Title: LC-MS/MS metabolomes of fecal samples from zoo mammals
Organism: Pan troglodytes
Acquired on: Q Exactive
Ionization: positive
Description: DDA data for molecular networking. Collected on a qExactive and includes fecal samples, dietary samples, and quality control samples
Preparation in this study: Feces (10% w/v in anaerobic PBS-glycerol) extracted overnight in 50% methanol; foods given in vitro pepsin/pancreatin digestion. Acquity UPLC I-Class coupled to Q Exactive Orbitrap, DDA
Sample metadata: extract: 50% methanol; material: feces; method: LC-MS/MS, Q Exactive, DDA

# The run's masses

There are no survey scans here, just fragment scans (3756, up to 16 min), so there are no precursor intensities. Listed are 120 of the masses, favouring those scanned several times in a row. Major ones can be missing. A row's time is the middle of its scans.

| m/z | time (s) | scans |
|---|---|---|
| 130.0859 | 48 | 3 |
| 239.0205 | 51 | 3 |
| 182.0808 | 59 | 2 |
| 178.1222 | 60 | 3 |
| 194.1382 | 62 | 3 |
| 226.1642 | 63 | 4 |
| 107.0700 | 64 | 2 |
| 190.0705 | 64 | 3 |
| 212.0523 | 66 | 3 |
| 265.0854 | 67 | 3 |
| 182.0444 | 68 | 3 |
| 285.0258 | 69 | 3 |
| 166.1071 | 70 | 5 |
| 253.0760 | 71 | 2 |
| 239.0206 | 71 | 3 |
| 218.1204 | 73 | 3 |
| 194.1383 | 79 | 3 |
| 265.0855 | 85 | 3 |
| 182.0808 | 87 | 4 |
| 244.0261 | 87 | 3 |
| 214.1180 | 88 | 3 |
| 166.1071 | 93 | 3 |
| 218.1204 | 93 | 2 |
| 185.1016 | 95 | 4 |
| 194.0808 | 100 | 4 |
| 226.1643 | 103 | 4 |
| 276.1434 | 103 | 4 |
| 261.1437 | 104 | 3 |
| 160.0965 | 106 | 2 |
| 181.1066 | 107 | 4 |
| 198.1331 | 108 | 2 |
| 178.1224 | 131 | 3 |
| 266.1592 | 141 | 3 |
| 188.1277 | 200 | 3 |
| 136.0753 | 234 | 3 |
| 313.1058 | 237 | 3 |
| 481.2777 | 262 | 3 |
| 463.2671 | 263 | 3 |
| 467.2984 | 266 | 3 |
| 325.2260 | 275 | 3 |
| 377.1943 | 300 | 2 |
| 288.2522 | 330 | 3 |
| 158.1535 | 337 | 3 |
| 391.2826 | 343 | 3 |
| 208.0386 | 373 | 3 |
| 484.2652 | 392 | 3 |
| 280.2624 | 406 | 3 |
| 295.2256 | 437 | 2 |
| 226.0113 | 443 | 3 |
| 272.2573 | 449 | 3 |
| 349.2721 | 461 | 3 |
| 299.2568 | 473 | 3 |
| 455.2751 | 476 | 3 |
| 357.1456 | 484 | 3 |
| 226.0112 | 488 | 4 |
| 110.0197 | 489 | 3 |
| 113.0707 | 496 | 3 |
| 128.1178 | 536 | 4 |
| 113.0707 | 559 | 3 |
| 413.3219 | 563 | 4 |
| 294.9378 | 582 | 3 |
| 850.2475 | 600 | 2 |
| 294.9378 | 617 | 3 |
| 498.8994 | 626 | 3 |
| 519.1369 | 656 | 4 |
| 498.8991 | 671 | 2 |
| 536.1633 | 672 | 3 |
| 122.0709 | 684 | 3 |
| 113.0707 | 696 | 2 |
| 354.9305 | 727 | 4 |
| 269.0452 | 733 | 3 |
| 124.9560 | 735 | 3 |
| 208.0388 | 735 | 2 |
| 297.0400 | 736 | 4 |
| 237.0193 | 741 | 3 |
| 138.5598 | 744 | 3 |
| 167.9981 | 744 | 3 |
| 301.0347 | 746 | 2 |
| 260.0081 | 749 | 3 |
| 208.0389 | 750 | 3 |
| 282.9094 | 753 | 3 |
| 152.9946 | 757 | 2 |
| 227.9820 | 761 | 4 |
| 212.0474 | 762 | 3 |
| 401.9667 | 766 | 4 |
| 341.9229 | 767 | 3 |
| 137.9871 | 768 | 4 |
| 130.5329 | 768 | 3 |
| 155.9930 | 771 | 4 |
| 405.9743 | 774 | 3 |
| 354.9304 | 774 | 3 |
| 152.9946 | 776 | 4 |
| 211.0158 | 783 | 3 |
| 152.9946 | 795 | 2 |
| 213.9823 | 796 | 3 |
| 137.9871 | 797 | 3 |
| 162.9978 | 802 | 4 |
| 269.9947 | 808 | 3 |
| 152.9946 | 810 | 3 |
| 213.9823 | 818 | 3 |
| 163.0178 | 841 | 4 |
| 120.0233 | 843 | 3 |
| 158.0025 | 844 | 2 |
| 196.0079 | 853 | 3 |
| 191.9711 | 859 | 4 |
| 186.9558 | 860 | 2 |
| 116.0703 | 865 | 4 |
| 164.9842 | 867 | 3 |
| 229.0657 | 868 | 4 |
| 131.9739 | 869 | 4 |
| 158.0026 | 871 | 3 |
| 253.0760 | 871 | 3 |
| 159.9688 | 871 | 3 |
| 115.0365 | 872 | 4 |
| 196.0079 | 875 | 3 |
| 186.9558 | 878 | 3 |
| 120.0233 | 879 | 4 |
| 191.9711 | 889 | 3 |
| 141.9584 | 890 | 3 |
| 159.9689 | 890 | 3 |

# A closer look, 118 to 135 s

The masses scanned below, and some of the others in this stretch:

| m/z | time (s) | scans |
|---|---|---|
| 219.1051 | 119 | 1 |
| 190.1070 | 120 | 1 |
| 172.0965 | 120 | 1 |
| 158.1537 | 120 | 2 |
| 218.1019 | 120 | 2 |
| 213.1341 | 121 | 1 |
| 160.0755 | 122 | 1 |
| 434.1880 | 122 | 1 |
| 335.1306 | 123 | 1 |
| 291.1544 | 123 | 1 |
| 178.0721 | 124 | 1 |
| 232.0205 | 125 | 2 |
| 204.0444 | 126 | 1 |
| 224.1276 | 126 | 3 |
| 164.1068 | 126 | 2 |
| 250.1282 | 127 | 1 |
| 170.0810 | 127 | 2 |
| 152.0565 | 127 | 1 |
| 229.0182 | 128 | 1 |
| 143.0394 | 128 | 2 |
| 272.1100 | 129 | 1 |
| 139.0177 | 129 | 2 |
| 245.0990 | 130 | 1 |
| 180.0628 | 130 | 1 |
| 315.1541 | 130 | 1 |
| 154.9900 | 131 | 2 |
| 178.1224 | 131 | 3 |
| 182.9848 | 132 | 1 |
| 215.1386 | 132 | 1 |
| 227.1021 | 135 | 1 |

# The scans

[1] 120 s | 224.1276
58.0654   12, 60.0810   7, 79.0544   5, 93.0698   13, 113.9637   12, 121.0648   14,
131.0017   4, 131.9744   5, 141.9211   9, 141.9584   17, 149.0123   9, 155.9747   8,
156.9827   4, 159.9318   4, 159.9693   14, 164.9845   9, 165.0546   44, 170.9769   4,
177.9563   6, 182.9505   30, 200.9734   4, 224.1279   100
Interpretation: Ion formula probably C12H18NO3+. The call may need more than this one scan.

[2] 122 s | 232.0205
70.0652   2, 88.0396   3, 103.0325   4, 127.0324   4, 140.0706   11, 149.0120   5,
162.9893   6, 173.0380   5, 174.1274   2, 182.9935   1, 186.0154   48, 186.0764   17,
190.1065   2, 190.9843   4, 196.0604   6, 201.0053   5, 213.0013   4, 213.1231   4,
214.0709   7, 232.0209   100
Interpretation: Ion formula probably C7H10N3O2S2+. The call may need more than this one scan.
Peak formulas, by exact mass: 70.0652: C4H8N+ (loss of C3H2N2O2S2) | 88.0396: C3H6NO2+ (loss of C4H4N2S2) | 103.0325: C3H7N2S+ (loss of C4H3NO2S) | 127.0324: C5H7N2S+ (loss of C2H3NO2S) | 140.0706: C7H10NO2+ (loss of N2S2) | 173.0380: C6H9N2O2S+ (loss of CHNS) | 186.0154: C6H8N3S2+ (loss of CH2O2) | 232.0209: C7H10N3O2S2+ precursor

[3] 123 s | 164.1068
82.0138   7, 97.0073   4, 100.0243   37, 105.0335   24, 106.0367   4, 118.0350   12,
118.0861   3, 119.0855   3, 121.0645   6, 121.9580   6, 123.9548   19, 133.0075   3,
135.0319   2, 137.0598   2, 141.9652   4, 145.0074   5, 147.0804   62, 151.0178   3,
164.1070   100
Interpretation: Ion formula probably C10H14NO+.
Peak formulas, by exact mass: 105.0335: C7H5O+ (loss of C3H9N) | 119.0855: C9H11+ (loss of CH3NO) | 121.0645: C8H9O+ (loss of C2H5N) | 147.0804: C10H11O+ (loss of NH3) | 164.1070: C10H14NO+ precursor

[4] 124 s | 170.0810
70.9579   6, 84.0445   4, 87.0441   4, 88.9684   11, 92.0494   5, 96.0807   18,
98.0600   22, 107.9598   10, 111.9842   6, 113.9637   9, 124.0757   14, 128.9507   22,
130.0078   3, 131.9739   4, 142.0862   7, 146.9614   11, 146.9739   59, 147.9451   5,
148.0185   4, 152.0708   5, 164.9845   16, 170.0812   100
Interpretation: The ion is C8H12NO3+. This ion alone may not settle the call.

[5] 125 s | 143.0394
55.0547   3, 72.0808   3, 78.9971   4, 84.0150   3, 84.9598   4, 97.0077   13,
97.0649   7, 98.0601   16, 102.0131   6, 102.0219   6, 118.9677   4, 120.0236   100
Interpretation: Low-mass fragments fit 98.0601 C5H8NO+, 97.0649 C6H9O+.

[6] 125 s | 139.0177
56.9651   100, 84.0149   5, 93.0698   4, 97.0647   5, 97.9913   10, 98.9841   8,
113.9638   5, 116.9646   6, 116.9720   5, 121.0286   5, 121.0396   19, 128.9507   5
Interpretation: Likely calcium adduct ion: CaC4H7N2O+.

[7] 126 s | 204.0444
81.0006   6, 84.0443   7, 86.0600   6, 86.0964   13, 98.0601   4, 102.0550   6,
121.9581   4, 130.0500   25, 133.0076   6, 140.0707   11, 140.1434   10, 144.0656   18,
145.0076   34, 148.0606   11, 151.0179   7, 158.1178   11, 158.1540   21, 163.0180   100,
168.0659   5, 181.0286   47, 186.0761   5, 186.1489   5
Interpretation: Low-mass fragments fit 168.0659 C8H10NO3+, 144.0656 C6H10NO3+, 130.0500 C5H8NO3+, 102.0550 C4H8NO2+, 86.0600 C4H8NO+, 84.0443 C4H6NO+.

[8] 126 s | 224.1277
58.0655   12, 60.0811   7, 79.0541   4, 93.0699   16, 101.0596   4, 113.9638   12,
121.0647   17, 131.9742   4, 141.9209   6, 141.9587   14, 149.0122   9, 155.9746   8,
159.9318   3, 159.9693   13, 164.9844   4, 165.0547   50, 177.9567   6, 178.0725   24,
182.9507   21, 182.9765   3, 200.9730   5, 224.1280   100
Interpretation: Ion formula probably C12H18NO3+. This scan alone may not settle the call.

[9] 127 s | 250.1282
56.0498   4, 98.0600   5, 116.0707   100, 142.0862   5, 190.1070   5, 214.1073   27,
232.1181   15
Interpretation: Ion formula probably C10H20NO6+.
Peak formulas, by exact mass: 56.0498: C3H6N+ (loss of C7H14O6) | 98.0600: C5H8NO+ (loss of C5H12O5) | 116.0707: C5H10NO2+ (loss of C5H10O4) | 142.0862: C7H12NO2+ (loss of C3H8O4) | 190.1070: C8H16NO4+ (loss of C2H4O2) | 214.1073: C10H16NO4+ (loss of 2 H2O) | 232.1181: C10H18NO5+ (loss of H2O)

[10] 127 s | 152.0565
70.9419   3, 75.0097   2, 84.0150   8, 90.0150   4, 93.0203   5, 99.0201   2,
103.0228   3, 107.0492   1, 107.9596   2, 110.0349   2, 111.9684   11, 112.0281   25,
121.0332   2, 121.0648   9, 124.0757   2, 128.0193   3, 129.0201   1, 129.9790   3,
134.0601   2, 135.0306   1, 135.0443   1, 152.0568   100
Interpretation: Ion formula probably C5H6N5O+. The call may need more than this one scan.

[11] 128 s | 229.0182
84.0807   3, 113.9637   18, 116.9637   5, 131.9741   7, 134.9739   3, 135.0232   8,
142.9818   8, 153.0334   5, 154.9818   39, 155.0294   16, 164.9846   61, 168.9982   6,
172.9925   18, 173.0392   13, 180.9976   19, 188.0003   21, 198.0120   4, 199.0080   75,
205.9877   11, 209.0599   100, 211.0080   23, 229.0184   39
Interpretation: Likely iron adduct ion: FeC5H17O4S+. This scan alone may not settle the call.

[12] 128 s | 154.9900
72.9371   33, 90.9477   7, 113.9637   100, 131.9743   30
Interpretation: Reads as inorganic or metal-containing ion.

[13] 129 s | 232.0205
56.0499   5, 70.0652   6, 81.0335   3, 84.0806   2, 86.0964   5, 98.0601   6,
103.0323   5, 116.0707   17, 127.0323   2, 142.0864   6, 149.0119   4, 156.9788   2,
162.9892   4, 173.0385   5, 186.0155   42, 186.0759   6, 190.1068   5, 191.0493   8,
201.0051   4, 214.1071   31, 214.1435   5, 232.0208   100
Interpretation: Ion formula probably C7H10N3O2S2+. The call may need more than this one scan.

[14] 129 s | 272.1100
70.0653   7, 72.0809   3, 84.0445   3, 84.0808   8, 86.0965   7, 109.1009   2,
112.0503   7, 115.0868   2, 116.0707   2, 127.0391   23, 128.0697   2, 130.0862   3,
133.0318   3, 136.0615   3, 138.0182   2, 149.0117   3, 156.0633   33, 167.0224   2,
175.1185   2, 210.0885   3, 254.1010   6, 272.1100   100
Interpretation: Ion formula probably C10H19NNaO6+. This ion alone may not settle the call.
Peak formulas, by exact mass: 70.0653: C4H8N+ | 72.0809: C4H10N+ | 84.0445: C4H6NO+ (loss of C6H13NaO5) | 84.0808: C5H10N+ (loss of C5H9NaO6) | 86.0965: C5H12N+ (loss of C5H7NaO6) | 109.1009: C8H13+ (loss of C2H6NNaO6) | 116.0707: C5H10NO2+ (loss of C5H9NaO4) | 127.0391: C6H7O3+ | 128.0697: C6H10NO2+ (loss of C4H9NaO4) | 130.0862: C6H12NO2+ (loss of C4H7NaO4) | 138.0182: C6H4NO3+ | 156.0633: C5H11NNaO3+ (loss of C5H8O3) | 272.1100: C10H19NNaO6+ precursor

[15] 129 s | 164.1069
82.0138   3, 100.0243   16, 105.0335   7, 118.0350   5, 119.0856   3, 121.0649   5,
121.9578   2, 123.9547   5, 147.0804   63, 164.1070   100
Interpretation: Ion formula probably C10H14NO+.
Peak formulas, by exact mass: 105.0335: C7H5O+ (loss of C3H9N) | 119.0856: C9H11+ (loss of CH3NO) | 121.0649: C8H9O+ (loss of C2H5N) | 147.0804: C10H11O+ (loss of NH3) | 164.1070: C10H14NO+ precursor

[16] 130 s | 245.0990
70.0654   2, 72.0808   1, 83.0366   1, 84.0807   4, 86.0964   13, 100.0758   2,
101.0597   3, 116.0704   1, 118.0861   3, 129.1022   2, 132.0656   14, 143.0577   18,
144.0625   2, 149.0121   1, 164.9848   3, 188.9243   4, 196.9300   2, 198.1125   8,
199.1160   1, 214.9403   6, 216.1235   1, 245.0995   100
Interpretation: Low-mass fragments fit 129.1022 C6H13N2O+, 101.0597 C5H9O2+, 86.0964 C5H12N+, 84.0807 C5H10N+, 72.0808 C4H10N+.

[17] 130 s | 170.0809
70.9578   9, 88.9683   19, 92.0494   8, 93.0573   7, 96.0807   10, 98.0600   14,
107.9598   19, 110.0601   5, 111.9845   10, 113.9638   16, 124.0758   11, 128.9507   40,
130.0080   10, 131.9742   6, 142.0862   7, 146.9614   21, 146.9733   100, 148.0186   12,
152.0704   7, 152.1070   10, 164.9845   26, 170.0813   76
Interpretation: Ion formula probably C8H12NO3+. This ion alone may not settle the call.

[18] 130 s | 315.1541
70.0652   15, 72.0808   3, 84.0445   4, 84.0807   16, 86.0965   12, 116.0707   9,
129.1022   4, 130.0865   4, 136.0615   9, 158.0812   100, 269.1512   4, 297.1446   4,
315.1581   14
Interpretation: The ion is C14H23N2O6+.
Peak formulas, by exact mass: 70.0652: C4H8N+ | 84.0445: C4H6NO+ | 84.0807: C5H10N+ | 86.0965: C5H12N+ | 116.0707: C5H10NO2+ (loss of C9H13NO4) | 158.0812: C7H12NO3+ (loss of C7H11NO3) | 315.1581: C14H23N2O6+ precursor

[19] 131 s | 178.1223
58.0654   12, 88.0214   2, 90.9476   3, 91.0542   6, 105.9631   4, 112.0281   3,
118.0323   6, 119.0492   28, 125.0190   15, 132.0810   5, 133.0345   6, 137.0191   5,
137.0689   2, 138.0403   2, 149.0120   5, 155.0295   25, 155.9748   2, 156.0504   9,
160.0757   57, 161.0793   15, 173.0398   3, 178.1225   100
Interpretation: Ion formula probably C11H16NO+. This scan alone may not settle the call.

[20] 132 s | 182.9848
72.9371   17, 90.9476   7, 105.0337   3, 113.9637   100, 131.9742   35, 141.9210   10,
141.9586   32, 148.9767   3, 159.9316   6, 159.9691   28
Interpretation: Reads as inorganic or metal-containing ion.

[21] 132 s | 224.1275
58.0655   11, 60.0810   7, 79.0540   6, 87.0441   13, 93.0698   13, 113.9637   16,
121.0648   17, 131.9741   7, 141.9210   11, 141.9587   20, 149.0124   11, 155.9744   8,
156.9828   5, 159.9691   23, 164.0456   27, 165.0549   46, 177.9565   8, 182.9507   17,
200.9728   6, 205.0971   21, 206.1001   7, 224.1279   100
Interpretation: Ion formula probably C12H18NO3+.

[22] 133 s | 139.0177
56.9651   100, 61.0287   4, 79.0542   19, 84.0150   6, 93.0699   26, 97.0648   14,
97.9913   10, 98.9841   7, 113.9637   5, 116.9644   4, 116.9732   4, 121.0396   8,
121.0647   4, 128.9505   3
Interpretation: Likely calcium adduct ion: CaC4H7N2O+. This scan alone may not settle the call.

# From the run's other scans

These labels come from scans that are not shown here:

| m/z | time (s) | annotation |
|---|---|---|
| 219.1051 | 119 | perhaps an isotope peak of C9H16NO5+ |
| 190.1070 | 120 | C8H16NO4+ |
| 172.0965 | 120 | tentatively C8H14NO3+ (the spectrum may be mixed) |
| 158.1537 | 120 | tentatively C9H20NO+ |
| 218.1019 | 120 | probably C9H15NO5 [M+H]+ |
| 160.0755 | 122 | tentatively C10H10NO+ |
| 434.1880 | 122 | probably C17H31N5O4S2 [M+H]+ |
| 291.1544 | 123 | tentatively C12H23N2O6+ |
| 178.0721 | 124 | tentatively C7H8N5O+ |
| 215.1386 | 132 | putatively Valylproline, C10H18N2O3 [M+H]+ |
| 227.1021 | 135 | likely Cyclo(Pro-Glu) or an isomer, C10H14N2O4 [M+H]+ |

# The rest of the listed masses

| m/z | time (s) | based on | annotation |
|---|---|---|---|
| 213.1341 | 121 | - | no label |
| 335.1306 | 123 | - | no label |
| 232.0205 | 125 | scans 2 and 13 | tentatively C7H10N3O2S2+ |
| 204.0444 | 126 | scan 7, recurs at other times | no label (perhaps background, or a peak's tail) |
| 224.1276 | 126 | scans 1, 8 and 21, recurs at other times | tentatively C12H18NO3+ (perhaps background, or a peak's tail) |
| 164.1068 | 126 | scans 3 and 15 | tentatively C10H14NO+ |
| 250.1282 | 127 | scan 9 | tentatively C10H20NO6+ |
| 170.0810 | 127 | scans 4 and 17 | probably C8H12NO3+ |
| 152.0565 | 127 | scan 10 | tentatively C5H6N5O+ |
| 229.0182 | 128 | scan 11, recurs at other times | probably an iron adduct ion (perhaps background, or a peak's tail) |
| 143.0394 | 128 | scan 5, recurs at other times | no label (perhaps background, or a peak's tail) |
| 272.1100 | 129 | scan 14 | tentatively C10H19NNaO6+ |
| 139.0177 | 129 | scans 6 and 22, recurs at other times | probably a calcium adduct ion (perhaps background, or a peak's tail) |
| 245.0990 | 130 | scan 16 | no label |
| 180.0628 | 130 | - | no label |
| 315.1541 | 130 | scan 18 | C14H23N2O6+ |
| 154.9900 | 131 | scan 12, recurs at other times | probably an inorganic or metal-containing ion (perhaps background, or a peak's tail) |
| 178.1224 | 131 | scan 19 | tentatively C11H16NO+ |
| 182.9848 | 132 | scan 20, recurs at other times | probably an inorganic or metal-containing ion (perhaps background, or a peak's tail) |